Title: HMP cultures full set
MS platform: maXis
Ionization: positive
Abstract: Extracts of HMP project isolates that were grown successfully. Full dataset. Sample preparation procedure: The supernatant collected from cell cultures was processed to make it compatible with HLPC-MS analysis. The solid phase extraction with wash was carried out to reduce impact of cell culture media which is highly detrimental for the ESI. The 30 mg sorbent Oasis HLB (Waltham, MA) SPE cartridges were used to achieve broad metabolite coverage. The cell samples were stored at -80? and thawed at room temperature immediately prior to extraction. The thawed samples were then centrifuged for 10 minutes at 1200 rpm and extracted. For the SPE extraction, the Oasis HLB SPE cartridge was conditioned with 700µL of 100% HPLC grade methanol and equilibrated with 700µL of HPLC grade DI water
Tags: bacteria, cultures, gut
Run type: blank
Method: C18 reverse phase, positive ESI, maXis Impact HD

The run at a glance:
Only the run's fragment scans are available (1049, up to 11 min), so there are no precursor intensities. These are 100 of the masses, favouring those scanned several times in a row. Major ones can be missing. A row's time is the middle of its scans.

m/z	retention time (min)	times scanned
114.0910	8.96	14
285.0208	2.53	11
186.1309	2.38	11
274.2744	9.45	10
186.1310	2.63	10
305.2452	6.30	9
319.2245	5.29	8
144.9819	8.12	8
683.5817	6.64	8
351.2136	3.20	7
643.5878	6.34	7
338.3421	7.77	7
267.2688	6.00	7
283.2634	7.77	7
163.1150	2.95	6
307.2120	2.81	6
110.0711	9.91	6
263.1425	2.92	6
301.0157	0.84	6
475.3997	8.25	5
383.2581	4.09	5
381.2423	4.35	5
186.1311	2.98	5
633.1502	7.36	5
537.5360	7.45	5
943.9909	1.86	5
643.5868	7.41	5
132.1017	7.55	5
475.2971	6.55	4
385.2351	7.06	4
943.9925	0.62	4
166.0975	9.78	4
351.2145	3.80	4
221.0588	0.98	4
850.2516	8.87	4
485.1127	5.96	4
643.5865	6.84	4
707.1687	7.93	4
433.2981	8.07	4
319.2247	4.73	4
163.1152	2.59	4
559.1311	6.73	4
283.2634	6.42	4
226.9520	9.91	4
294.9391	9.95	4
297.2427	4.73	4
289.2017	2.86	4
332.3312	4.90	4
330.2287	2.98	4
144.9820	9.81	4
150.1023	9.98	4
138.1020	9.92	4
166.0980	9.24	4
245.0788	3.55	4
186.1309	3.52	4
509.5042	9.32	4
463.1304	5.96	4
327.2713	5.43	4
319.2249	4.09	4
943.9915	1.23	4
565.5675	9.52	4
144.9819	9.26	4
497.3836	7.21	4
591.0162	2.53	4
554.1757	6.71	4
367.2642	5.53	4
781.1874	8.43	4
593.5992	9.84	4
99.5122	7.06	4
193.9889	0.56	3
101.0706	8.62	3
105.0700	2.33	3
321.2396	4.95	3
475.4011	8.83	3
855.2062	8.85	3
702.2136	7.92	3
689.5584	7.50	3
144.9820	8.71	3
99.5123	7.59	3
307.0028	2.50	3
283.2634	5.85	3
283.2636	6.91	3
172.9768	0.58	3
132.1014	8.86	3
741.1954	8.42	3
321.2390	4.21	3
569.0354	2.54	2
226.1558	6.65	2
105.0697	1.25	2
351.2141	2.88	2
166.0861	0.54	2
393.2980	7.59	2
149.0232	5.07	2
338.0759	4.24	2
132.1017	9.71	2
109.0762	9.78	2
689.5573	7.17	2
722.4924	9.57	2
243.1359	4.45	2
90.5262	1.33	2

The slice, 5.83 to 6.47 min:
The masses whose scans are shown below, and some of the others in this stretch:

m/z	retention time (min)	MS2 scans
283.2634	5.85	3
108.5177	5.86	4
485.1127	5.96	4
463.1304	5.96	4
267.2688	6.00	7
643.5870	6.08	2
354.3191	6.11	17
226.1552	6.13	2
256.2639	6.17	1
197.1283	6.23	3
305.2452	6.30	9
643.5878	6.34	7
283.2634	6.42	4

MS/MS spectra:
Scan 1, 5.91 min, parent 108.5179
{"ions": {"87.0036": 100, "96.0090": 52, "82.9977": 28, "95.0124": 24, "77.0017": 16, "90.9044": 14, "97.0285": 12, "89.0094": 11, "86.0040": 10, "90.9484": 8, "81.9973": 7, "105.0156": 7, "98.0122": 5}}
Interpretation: No formula scored well. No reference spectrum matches.

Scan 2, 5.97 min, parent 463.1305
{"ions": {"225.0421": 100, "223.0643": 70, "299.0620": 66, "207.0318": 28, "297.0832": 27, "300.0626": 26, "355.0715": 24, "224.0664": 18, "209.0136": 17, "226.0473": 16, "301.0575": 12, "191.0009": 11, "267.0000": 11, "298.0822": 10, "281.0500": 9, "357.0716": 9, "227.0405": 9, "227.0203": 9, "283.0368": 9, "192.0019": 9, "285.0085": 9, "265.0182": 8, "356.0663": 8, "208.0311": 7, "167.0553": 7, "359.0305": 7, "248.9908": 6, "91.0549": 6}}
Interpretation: Reads as siloxane background ion.

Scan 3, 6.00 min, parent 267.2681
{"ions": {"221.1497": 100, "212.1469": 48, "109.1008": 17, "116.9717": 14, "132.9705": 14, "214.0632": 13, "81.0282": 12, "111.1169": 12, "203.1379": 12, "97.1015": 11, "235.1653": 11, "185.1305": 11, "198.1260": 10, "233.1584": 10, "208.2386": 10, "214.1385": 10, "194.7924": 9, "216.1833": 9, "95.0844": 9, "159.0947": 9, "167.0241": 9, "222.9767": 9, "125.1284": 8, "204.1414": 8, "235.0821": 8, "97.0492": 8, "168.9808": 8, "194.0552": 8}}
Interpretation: Fragment formulas: 111.1169 C8H15+, 109.1008 C8H13+. Best ion formula, uncertain: C18H35O+. Some main peaks are unassigned, so the spectrum may be mixed.

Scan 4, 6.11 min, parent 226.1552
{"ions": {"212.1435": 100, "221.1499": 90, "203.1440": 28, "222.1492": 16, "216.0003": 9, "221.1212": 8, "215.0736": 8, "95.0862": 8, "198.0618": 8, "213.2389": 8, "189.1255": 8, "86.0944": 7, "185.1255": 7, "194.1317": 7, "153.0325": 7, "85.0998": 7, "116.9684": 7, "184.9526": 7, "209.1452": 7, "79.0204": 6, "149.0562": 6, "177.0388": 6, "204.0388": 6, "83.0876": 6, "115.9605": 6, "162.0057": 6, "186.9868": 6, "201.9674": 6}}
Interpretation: Small ions: 95.0862 C7H11+, 85.0998 C6H13+. No formula scored well. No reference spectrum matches.

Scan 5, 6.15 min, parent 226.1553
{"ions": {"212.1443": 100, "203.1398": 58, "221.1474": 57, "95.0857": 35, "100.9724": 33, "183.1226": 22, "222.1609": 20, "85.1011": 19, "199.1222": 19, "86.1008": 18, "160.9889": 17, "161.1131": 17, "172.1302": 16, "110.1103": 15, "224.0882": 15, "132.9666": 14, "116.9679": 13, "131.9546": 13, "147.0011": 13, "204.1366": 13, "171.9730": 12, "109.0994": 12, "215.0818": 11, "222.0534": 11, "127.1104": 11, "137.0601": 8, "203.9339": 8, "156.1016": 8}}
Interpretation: Small ions: 95.0857 C7H11+, 85.1011 C6H13+. No formula scored well. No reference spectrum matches.

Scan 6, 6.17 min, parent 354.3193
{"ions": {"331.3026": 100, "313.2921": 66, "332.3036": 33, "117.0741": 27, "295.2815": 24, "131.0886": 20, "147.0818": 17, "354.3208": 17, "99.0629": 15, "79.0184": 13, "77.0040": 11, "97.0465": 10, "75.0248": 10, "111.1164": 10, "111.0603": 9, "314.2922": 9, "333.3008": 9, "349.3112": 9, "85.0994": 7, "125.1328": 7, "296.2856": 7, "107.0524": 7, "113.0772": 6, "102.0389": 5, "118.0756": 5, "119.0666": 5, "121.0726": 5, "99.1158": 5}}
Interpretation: Small ions: 125.1328 C9H17+, 111.1164 C8H15+, 99.1158 C7H15+, 79.0184 C5H3O+. No formula scored well. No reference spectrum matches.

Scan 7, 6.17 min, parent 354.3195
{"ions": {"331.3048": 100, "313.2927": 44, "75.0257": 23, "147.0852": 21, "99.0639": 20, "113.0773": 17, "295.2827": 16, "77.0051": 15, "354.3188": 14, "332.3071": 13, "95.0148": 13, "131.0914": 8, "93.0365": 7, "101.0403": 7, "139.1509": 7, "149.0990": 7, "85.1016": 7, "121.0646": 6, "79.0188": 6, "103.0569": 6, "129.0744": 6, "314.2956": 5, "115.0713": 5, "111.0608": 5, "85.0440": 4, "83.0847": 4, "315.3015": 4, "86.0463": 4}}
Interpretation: Small ions: 85.1016 C6H13+, 79.0188 C5H3O+. No formula scored well. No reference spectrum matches.

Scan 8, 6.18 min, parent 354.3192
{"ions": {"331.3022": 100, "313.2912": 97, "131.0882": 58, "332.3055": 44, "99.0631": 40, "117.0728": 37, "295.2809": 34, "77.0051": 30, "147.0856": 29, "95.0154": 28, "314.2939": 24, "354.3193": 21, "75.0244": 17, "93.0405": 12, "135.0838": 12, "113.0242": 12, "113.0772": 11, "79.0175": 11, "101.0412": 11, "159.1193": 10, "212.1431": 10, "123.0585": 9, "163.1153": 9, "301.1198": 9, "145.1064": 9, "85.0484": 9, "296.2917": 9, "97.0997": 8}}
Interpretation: Small ions: 113.0242 C5H5O3+, 97.0997 C7H13+, 79.0175 C5H3O+. No formula scored well. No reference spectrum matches.

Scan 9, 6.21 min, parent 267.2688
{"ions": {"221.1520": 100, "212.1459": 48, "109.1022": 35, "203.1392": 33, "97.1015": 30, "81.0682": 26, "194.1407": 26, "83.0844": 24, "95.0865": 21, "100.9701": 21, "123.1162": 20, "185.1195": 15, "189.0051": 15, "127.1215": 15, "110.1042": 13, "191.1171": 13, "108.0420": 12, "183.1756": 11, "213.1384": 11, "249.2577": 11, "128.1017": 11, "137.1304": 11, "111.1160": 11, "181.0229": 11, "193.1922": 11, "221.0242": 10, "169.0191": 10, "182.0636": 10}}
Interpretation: Mass differences fit H2O to 249.2577. Peaks explained: 249.2577 C18H33+, 123.1162 C9H15+, 111.1160 C8H15+, 97.1015 C7H13+, 83.0844 C6H11+. Best ion formula, uncertain: C18H35O+. Some main peaks are unassigned, so the spectrum may be mixed.

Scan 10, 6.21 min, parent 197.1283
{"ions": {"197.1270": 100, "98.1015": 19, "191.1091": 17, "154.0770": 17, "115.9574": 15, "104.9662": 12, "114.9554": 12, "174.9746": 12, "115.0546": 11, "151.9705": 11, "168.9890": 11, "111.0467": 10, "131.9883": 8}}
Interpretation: Best ion formula, uncertain: C10H17N2O2+. This scan alone may not settle the call.

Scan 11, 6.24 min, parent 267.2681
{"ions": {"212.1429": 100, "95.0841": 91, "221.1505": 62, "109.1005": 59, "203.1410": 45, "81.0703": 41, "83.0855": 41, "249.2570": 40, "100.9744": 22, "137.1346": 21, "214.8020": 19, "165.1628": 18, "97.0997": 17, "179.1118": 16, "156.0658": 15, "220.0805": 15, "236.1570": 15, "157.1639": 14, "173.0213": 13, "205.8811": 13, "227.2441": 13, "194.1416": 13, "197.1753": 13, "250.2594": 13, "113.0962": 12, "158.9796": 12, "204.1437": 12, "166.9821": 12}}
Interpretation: Mass differences fit H2O to 249.2570. The ion is C18H35O+. Some main peaks are unassigned, so the spectrum may be mixed.

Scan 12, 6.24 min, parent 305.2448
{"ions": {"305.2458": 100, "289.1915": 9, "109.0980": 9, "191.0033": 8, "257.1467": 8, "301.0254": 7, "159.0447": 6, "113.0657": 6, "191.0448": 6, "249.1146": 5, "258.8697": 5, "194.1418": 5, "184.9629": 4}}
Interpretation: Best ion formula, uncertain: C18H34NaO2+. Another ion of the same compound would help confirm this.

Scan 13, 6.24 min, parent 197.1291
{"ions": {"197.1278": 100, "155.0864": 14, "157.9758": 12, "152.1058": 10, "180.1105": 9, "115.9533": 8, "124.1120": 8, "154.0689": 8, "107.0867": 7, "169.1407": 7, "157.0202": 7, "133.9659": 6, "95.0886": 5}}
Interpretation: Best ion formula, uncertain: C10H17N2O2+. This scan alone may not settle the call.

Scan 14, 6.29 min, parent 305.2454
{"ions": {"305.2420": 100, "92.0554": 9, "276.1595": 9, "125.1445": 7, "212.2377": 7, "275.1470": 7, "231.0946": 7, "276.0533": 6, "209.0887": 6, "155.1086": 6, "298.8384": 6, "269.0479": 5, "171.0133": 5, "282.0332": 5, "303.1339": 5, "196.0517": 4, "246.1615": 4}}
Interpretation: The ion is C18H34NaO2+. Another ion of the same compound would help confirm this.

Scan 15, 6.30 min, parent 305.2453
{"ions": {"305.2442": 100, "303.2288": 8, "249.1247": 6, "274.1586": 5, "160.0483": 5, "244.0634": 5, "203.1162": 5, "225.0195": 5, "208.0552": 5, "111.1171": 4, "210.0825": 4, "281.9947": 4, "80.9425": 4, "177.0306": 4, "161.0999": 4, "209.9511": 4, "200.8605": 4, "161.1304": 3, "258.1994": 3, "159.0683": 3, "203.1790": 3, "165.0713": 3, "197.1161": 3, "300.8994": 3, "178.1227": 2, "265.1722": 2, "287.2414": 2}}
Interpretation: The ion is C18H34NaO2+. Another ion of the same compound would help confirm this.

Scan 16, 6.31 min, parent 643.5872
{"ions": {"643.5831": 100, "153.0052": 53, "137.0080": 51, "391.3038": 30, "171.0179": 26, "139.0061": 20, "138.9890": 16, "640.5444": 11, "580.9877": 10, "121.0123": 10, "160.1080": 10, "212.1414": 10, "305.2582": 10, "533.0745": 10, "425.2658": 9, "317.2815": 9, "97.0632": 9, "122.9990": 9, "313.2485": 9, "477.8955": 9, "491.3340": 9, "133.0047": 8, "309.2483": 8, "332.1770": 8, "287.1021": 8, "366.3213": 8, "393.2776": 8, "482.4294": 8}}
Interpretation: No formula scored well. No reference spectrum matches.

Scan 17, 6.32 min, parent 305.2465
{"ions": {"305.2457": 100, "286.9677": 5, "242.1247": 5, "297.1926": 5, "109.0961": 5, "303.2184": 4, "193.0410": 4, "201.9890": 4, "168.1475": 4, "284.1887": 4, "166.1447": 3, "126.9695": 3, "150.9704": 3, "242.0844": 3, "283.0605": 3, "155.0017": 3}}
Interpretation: Best ion formula, uncertain: C18H34NaO2+. Another ion of the same compound would help confirm this.

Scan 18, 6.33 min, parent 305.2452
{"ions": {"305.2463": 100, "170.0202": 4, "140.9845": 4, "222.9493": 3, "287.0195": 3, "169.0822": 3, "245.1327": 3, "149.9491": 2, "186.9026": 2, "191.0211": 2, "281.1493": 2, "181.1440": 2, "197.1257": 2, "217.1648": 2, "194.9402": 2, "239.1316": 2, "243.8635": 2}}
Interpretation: The ion is C18H34NaO2+. Another ion of the same compound would help confirm this.

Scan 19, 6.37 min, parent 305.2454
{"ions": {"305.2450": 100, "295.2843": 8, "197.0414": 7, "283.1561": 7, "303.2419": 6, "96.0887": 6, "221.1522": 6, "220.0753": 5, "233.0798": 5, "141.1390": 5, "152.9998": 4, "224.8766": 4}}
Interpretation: The ion is C18H34NaO2+. Another ion of the same compound would help confirm this.

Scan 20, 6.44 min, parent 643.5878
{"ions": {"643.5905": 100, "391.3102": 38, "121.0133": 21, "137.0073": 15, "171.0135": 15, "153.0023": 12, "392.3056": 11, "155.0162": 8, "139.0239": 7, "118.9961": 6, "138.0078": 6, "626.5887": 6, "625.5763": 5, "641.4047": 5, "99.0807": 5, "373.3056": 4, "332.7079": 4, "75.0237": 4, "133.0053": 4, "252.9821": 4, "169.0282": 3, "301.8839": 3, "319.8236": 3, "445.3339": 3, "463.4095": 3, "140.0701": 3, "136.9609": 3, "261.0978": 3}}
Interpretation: Mass differences fit H2O to 625.5763. Peaks explained: 625.5763 C39H77O5+, 139.0239 C3H7O6+, 137.0073 C3H5O6+, 121.0133 C3H5O5+, 118.9961 C3H3O5+, 99.0807 C6H11O+. Best ion formula, uncertain: C39H79O6+.

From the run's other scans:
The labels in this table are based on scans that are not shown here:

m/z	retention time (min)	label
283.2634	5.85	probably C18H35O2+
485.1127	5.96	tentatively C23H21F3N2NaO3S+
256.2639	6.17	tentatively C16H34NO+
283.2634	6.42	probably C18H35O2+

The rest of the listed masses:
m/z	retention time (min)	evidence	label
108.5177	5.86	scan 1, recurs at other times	unlabelled (perhaps background, or a peak's tail)
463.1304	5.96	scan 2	probably a siloxane background ion
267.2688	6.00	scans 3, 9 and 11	tentatively C18H35O+ (the spectrum may be mixed)
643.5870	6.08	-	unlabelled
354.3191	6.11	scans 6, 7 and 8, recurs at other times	unlabelled (perhaps background, or a peak's tail)
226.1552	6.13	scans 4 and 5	unlabelled
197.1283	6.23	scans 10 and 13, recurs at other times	tentatively C10H17N2O2+ (perhaps background, or a peak's tail)
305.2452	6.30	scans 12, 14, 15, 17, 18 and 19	tentatively C18H34NaO2+
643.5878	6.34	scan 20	tentatively C39H79O6+